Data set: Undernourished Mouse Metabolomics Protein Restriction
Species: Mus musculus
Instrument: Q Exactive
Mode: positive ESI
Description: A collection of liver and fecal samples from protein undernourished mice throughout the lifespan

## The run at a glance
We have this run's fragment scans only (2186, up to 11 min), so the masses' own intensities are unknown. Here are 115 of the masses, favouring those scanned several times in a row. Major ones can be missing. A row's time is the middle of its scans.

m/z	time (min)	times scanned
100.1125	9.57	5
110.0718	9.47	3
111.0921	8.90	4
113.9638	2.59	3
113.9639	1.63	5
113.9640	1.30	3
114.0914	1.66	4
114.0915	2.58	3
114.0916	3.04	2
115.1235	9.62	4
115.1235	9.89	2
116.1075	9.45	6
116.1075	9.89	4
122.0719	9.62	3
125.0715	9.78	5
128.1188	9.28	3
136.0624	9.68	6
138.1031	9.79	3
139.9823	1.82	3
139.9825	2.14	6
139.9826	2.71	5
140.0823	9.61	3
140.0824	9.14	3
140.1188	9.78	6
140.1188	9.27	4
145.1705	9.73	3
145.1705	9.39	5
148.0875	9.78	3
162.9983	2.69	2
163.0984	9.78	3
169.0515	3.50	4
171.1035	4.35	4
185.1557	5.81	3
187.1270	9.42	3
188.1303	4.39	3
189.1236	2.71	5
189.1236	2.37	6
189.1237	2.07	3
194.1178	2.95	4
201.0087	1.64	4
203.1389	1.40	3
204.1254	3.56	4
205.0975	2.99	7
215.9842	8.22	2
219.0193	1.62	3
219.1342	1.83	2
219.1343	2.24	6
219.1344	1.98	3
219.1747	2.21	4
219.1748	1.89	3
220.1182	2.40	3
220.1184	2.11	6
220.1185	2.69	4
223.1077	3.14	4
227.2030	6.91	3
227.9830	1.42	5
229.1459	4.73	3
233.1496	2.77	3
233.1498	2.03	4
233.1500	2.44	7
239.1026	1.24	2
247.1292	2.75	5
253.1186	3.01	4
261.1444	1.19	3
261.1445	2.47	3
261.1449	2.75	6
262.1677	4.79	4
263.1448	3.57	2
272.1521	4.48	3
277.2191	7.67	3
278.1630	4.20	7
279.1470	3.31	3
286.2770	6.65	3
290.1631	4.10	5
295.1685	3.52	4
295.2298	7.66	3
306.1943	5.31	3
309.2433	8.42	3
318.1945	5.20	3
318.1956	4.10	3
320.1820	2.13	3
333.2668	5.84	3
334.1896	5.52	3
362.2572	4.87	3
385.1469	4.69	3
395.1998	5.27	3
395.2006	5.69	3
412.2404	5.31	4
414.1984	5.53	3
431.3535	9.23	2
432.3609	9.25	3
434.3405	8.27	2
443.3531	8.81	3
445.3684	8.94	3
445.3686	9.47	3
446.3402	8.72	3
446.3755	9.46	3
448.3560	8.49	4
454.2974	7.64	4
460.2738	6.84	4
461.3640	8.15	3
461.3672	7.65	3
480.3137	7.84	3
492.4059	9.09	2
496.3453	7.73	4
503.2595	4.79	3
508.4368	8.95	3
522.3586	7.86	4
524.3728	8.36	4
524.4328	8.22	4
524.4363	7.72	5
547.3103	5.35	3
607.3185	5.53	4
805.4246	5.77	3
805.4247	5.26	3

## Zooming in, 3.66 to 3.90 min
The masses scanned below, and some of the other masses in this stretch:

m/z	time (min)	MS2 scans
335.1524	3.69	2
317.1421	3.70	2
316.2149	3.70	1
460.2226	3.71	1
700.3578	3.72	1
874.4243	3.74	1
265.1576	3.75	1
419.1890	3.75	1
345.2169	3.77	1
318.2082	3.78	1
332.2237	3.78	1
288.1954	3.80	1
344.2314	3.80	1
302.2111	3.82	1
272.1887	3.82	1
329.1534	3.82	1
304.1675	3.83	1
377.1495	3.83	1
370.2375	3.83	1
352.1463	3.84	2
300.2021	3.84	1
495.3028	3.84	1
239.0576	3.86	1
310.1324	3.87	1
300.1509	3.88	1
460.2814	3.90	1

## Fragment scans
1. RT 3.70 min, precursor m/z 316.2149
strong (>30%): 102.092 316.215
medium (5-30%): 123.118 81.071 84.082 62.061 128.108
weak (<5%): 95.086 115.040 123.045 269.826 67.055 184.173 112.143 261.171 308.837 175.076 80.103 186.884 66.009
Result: C16H30NO5+; most likely C16H29NO5 as [M+H]+. No structure assigned. A better scan would help confirm this. Confidence 0.75.
Assigned peaks: 316.215: C16H30NO5+ (precursor); 128.108: C7H14NO+ (loss of C9H16O4); 123.118: C9H15+ (loss of C7H15NO5); 102.092: C5H12NO+; 95.086: C7H11+; 84.082: C5H10N+; 81.071: C6H9+; 62.061: C2H8NO+

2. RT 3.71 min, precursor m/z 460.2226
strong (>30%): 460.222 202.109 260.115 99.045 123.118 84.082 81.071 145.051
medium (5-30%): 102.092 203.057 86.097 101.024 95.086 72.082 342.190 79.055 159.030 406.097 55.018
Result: Best ion formula, uncertain: C19H34N5O6S+. The call may need more than this one scan. Confidence 0.52.
Assigned peaks: 460.222: C19H34N5O6S+ (precursor); 260.115: C11H18NO6+; 123.118: C9H15+; 102.092: C5H12NO+; 101.024: C4H5O3+; 99.045: C5H7O2+; 95.086: C7H11+; 86.097: C5H12N+; 84.082: C5H10N+; 81.071: C6H9+; 79.055: C6H7+; 72.082: C4H10N+; 55.018: C3H3O+

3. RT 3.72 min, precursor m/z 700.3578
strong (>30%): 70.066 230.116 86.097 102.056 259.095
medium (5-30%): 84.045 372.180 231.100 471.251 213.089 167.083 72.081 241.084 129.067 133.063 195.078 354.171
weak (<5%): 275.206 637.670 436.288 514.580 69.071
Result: C30H50N7O12+; most likely C30H49N7O12 as [M+H]+. No structure assigned. Confidence 0.87. Class: Carboxylic acids and derivatives. A better scan would help confirm this.
Assigned peaks: 275.206: C12H27N4O3+; 195.078: C9H11N2O3+; 167.083: C8H11N2O2+; 129.067: C5H9N2O2+; 102.056: C4H8NO2+; 86.097: C5H12N+; 84.045: C4H6NO+; 72.081: C4H10N+; 70.066: C4H8N+
Chance of each structure for C30H49N7O12 [M+H]+: CCC(C)C(NC(=O)C(CCC(=O)O)NC(=O)C(N)CCC(=O)O)C(=O)NC(C(=O)N1CCCC1C(=O)NC(CC(N)=O)C(=O)O)C(C)C, p=0.43; none of these, p=0.57

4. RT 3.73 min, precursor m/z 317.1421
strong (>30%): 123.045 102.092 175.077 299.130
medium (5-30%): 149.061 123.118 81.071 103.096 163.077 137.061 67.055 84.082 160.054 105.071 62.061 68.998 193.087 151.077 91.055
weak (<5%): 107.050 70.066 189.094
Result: Best ion formula, uncertain: C18H21O5+. A better scan would help confirm this. Confidence 0.61.
Assigned peaks: 299.130: C18H19O4+ (loss of H2O); 193.087: C11H13O3+ (loss of C7H8O2); 175.077: C11H11O2+ (loss of C7H10O3); 163.077: C10H11O2+ (loss of C8H10O3); 151.077: C9H11O2+ (loss of C9H10O3); 149.061: C9H9O2+ (loss of C9H12O3); 137.061: C8H9O2+ (loss of C10H12O3); 123.118: C9H15+ (loss of C9H6O5); 123.045: C7H7O2+ (loss of C11H14O3); 107.050: C7H7O+; 105.071: C8H9+; 91.055: C7H7+; 81.071: C6H9+; 68.998: C3HO2+; 67.055: C5H7+

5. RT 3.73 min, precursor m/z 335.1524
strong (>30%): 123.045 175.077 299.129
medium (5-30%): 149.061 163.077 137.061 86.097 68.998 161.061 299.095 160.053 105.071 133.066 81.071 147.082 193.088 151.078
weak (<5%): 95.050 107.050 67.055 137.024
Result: Precursor loses 2 H2O to 299.129. Fragments with one fitting formula: 105.071 C8H9+, 86.097 C5H12N+, 81.071 C6H9+. Tentative formulas, best first: C18H24ClN2O2+ 0.17. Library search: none.

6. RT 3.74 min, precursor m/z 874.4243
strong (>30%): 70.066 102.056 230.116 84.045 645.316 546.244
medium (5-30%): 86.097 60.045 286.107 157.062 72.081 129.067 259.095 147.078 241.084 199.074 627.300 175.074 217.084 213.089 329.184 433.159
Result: C36H60N9O16+; most likely C36H59N9O16 as [M+H]+. No structure assigned. Confidence 0.92. Class: Carboxylic acids and derivatives.
Assigned peaks: 175.074: C7H7N6+; 157.062: C6H9N2O3+; 147.078: C5H11N2O3+; 129.067: C5H9N2O2+; 102.056: C4H8NO2+; 86.097: C5H12N+; 84.045: C4H6NO+; 72.081: C4H10N+; 70.066: C4H8N+; 60.045: C2H6NO+

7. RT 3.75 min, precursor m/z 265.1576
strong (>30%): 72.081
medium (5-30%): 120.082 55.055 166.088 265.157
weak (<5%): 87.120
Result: Best ion formula, uncertain: C11H25N2O3S+. Confidence 0.57.
Assigned peaks: 265.157: C11H25N2O3S+ (precursor); 120.082: C8H10N+; 72.081: C4H10N+ (loss of C7H15NO3S); 55.055: C4H7+

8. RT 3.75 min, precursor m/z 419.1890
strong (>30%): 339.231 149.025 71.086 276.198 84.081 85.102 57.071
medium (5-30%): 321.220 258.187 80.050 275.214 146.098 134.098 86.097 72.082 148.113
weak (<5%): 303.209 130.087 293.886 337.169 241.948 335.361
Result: Precursor loses SO3 to 339.231. Fragments with one fitting formula: 86.097 C5H12N+, 85.102 C6H13+, 84.081 C5H10N+, 80.050 C5H6N+, 72.082 C4H10N+, 71.086 C5H11+, 57.071 C4H9+. Possible markers: 84.081 (lysine or pipecolate immonium). Formula: undetermined. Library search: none.

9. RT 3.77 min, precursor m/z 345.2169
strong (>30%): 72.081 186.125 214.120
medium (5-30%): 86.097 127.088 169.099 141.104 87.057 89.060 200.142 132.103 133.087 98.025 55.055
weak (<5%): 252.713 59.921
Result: C15H29N4O5+; most likely C15H28N4O5 as [M+H]+. No structure assigned. A better scan would help confirm this. Confidence 0.88.
Assigned peaks: 169.099: C8H13N2O2+ (loss of C7H16N2O3); 141.104: C7H13N2O+; 133.087: C6H13O3+; 132.103: C6H14NO2+; 127.088: C6H11N2O+; 98.025: C4H4NO2+; 89.060: C4H9O2+; 87.057: C3H7N2O+; 86.097: C5H12N+; 72.081: C4H10N+; 55.055: C4H7+
Chance of each structure for C15H28N4O5 [M+H]+: Val-Asn-Ile, CCC(C)C(NC(=O)C(CC(N)=O)NC(=O)C(N)C(C)C)C(=O)O, p=0.14; Val-Asn-Leu, CC(C)CC(NC(=O)C(CC(N)=O)NC(=O)C(N)C(C)C)C(=O)O, p=0.12; none of these, p=0.74

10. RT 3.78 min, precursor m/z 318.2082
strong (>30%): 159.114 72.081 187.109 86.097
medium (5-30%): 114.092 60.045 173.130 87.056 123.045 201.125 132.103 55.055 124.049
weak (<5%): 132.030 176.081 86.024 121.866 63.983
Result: Best ion formula, uncertain: C19H28NO3+. The call may need more than this one scan. Some main peaks are unassigned, so the spectrum may be mixed.

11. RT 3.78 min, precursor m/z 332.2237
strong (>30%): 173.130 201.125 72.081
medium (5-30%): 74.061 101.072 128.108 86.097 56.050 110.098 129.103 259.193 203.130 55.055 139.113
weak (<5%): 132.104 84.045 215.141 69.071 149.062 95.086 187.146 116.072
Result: Best ion formula, uncertain: C20H30NO3+. The call may need more than this one scan. Some main peaks are unassigned, so the spectrum may be mixed.

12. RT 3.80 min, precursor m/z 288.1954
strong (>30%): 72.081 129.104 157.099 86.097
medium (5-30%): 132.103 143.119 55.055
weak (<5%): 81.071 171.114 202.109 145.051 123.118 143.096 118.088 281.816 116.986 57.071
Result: Best ion formula, uncertain: C13H26N3O4+. A better scan would help confirm this. Confidence 0.63.
Assigned peaks: 157.099: C7H13N2O2+ (loss of C6H13NO2); 143.119: C7H15N2O+ (loss of C6H11NO3); 132.103: C6H14NO2+ (loss of C7H12N2O2); 129.104: C6H13N2O+ (loss of C7H13NO3); 86.097: C5H12N+; 81.071: C6H9+; 72.081: C4H10N+; 55.055: C4H7+
Chance of each structure for C13H25N3O4 [M+H]+: Val-Gly-Ile, CCC(C)C(NC(=O)CNC(=O)C(N)C(C)C)C(=O)O, p=0.07; Val-Gly-Leu, CC(C)CC(NC(=O)CNC(=O)C(N)C(C)C)C(=O)O, p=0.06; none of these, p=0.87

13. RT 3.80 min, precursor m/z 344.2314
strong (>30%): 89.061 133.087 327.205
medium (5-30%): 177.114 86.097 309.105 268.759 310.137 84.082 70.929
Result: heptaethylene glycol, OCCOCCOCCOCCOCCOCCOCCO; C14H30O8, [M+NH4]+. No standard was run. Confidence 0.93.
Assigned peaks: 327.205: C14H31O8+ (loss of NH3); 177.114: C8H17O4+ (*CCOCCOCCOCCO); 133.087: C6H13O3+ (*CCOCCOCCO); 89.061: C4H9O2+ (*CCOCCO)
Chance of each structure for C14H30O8 [M+NH4]+: heptaethylene glycol, OCCOCCOCCOCCOCCOCCOCCO, p=0.93; none of these, p=0.07

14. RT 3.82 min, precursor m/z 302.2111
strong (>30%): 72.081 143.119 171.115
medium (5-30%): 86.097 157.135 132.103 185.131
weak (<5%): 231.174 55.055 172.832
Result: C14H28N3O4+; most likely C14H27N3O4 as [M+H]+. No structure assigned. Confidence 0.99.
Assigned peaks: 185.131: C9H17N2O2+ (loss of C5H11NO2); 171.115: C8H15N2O2+ (loss of C6H13NO2); 157.135: C8H17N2O+ (loss of C6H11NO3); 143.119: C7H15N2O+ (loss of C7H13NO3); 132.103: C6H14NO2+ (loss of C8H14N2O2); 86.097: C5H12N+; 72.081: C4H10N+
Chance of each structure for C14H27N3O4 [M+H]+: Ala-Val-Ile, CCC(C)C(NC(=O)C(NC(=O)C(C)N)C(C)C)C(=O)O, p=0.18; Ala-Val-Leu, CC(C)CC(NC(=O)C(NC(=O)C(C)N)C(C)C)C(=O)O, p=0.12; none of these, p=0.70

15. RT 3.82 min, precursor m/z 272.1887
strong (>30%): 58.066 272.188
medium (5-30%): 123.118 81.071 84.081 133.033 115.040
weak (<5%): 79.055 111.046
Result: Fragments with one fitting formula: 123.118 C9H15+, 84.081 C5H10N+, 81.071 C6H9+, 58.066 C3H8N+. Tentative formulas, best first: C14H26NO4+ 0.20. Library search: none.

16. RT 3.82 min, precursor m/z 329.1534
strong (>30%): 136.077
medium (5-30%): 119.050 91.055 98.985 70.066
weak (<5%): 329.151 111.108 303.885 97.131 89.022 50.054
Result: Best ion formula, uncertain: C15H25N2O4S+. Confidence 0.67.
Assigned peaks: 329.151: C15H25N2O4S+ (precursor); 136.077: C8H10NO+ (loss of C7H15NO3S); 119.050: C8H7O+; 91.055: C7H7+; 70.066: C4H8N+

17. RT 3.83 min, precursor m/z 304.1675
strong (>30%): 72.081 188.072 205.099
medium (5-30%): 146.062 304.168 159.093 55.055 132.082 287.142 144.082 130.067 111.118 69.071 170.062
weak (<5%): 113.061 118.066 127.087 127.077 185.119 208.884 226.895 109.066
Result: Formula C16H21N3O3, ion [M+H]+. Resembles Val-trp (CC(C)C(N)C(=O)NC(Cc1c[nH]c2ccccc12)C(=O)O) but not peak for peak; possibly an isomer. Class: Carboxylic acids and derivatives.
Assigned peaks: 304.168: C16H22N3O3+ (precursor); 287.142: C16H19N2O3+ (loss of NH3); 205.099: C11H13N2O2+ (loss of C5H9NO); 188.072: C11H10NO2+ (loss of C5H12N2O); 170.062: C11H8NO+ (loss of C5H14N2O2); 159.093: C10H11N2+ (loss of C6H11NO3); 146.062: C9H8NO+ (loss of C7H14N2O2); 144.082: C10H10N+ (loss of C6H12N2O3); 132.082: C9H10N+ (loss of C7H12N2O3); 130.067: C9H8N+ (loss of C7H14N2O3); 127.087: C6H11N2O+ (loss of C10H11NO2); 72.081: C4H10N+; 69.071: C5H9+; 55.055: C4H7+

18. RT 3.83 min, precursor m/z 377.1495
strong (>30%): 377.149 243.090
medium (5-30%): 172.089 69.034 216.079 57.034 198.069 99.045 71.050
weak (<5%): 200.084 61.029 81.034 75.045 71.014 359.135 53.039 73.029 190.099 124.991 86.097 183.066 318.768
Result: Likely Riboflavin, Cc1cc2nc3c(=O)[nH]c(=O)nc-3n(CC(O)C(O)C(O)CO)c2cc1C (C17H20N4O6, [M+H]+). Confidence 0.74. Class: Pteridines and derivatives. A better scan would help confirm this.
Assigned peaks: 377.149: C17H21N4O6+ (precursor); 359.135: C17H19N4O5+ (loss of H2O); 243.090: C12H11N4O2+ (*n1c2nc(=O)[nH]c(=O)c-2nc2cc(C)c(C)cc21); 99.045: C5H7O2+; 81.034: C5H5O+; 75.045: C3H7O2+; 71.050: C4H7O+; 71.014: C3H3O2+; 69.034: C4H5O+; 61.029: C2H5O2+; 57.034: C3H5O+
Chance of each structure for C17H20N4O6 [M+H]+: Riboflavin, Cc1cc2nc3c(=O)[nH]c(=O)nc-3n(CC(O)C(O)C(O)CO)c2cc1C, p=0.74; Cc1cc2nc3[nH]c(=O)n(CC(O)C(O)C(O)CO)c(=O)c3nc2cc1C, p=0.06; Cc1cc2nc(-c3nnco3)c(=O)n(CC(O)C(O)C(O)CO)c2cc1C, p=0.05; none of these, p=0.15

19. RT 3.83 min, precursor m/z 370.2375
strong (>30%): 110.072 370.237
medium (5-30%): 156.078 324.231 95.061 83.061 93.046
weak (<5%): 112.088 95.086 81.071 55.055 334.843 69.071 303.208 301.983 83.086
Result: Best ion formula, uncertain: C18H32N3O5+. A better scan would help confirm this. Confidence 0.73.
Assigned peaks: 370.237: C18H32N3O5+ (precursor); 324.231: C17H30N3O3+ (loss of CH2O2); 112.088: C5H10N3+; 110.072: C5H8N3+; 95.061: C5H7N2+; 93.046: C5H5N2+; 83.061: C4H7N2+

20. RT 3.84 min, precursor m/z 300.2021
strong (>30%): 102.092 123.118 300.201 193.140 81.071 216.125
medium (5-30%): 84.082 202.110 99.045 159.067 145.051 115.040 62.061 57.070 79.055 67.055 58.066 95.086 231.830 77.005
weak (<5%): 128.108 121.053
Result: Fragments with one fitting formula: 123.118 C9H15+, 95.086 C7H11+, 84.082 C5H10N+, 81.071 C6H9+, 79.055 C6H7+, 67.055 C5H7+, 62.061 C2H8NO+, 58.066 C3H8N+, 57.070 C4H9+. Possible markers: 84.082 (lysine or pipecolate immonium). Formula: undetermined. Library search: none.

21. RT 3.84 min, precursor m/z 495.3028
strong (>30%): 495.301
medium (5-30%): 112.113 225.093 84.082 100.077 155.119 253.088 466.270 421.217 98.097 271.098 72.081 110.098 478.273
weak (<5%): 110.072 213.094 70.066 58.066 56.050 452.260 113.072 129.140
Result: C28H39N4O4+; most likely C28H38N4O4 as [M+H]+. No structure assigned. Confidence 0.95. Class: Macrolactams.
Assigned peaks: 495.301: C28H39N4O4+ (precursor); 478.273: C28H36N3O4+ (loss of NH3); 466.270: C27H36N3O4+ (loss of CH3N); 452.260: C26H34N3O4+ (loss of C2H5N); 421.217: C25H29N2O4+ (loss of C3H10N2); 253.088: C16H13O3+; 225.093: C15H13O2+; 155.119: C8H15N2O+; 129.140: C7H17N2+; 113.072: C5H9N2O+; 112.113: C7H14N+; 110.098: C7H12N+; 110.072: C5H8N3+; 100.077: C5H10NO+; 98.097: C6H12N+; 84.082: C5H10N+; 72.081: C4H10N+; 70.066: C4H8N+; 58.066: C3H8N+; 56.050: C3H6N+
Chance of each structure for C28H38N4O4 [M+H]+: O=C1CC2NCCCNCCCCN(CCCN1)C(=O)CCc1ccc(O)c(c1)Oc1ccc2cc1 (in silico), p=0.17; O=C1CC2NCCCNCCCCN(CCCN1)C(=O)C(Cc1ccc(O)cc1)c1cc2ccc1O (in silico), p=0.03; none of these, p=0.80

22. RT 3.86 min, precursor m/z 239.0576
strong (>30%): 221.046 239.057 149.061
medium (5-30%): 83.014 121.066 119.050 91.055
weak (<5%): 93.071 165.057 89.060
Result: C11H11O6+; most likely C11H10O6 as [M+H]+. No structure assigned. A better scan would help confirm this. Confidence 0.74.
Assigned peaks: 239.057: C11H11O6+ (precursor); 221.046: C11H9O5+ (loss of H2O); 149.061: C9H9O2+ (loss of C2H2O4); 121.066: C8H9O+ (loss of C3H2O5); 119.050: C8H7O+ (loss of C3H4O5); 93.071: C7H9+ (loss of C4H2O6); 91.055: C7H7+ (loss of C4H4O6); 83.014: C4H3O2+ (loss of C7H8O4)

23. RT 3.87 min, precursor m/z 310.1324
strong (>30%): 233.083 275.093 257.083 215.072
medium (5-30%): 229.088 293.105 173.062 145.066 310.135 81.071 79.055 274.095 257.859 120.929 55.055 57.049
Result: C15H20NO6+; most likely C15H16O6 as [M+NH4]+. No structure assigned. Confidence 0.97.
Assigned peaks: 293.105: C15H17O6+ (loss of NH3); 275.093: C15H15O5+ (loss of H2O + NH3); 257.083: C15H13O4+ (loss of 2 H2O + NH3); 233.083: C13H13O4+ (loss of C2H7NO2); 229.088: C14H13O3+; 215.072: C13H11O3+; 173.062: C11H9O2+ (loss of C4H11NO4); 145.066: C10H9O+ (loss of C5H11NO5); 81.071: C6H9+; 79.055: C6H7+; 55.055: C4H7+

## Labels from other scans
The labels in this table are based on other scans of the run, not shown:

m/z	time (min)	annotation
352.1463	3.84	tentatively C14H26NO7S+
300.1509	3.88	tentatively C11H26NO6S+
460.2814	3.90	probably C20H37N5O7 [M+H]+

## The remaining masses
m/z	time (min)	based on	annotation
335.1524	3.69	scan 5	no label
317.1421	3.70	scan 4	tentatively C18H21O5+
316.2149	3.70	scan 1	probably C16H29NO5 [M+H]+
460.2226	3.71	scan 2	tentatively C19H34N5O6S+
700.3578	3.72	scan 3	probably C30H49N7O12 [M+H]+
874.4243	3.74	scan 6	probably C36H59N9O16 [M+H]+
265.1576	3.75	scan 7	tentatively C11H25N2O3S+
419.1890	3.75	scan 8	no label
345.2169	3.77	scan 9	probably C15H28N4O5 [M+H]+
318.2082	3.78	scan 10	tentatively C19H28NO3+ (the spectrum may be mixed)
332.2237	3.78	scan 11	tentatively C20H30NO3+ (the spectrum may be mixed)
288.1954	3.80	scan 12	tentatively C13H26N3O4+
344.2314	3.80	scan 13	heptaethylene glycol, C14H30O8 [M+NH4]+, usually a lab contaminant
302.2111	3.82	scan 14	probably C14H27N3O4 [M+H]+
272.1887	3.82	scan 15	no label
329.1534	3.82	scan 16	tentatively C15H25N2O4S+
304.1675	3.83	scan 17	tentatively Val-trp or an isomer, C16H21N3O3 [M+H]+
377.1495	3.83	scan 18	likely Riboflavin, C17H20N4O6 [M+H]+
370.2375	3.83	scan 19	tentatively C18H32N3O5+
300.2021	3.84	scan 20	no label
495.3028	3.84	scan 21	probably C28H38N4O4 [M+H]+
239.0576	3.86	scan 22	probably C11H10O6 [M+H]+
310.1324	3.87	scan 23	probably C15H16O6 [M+NH4]+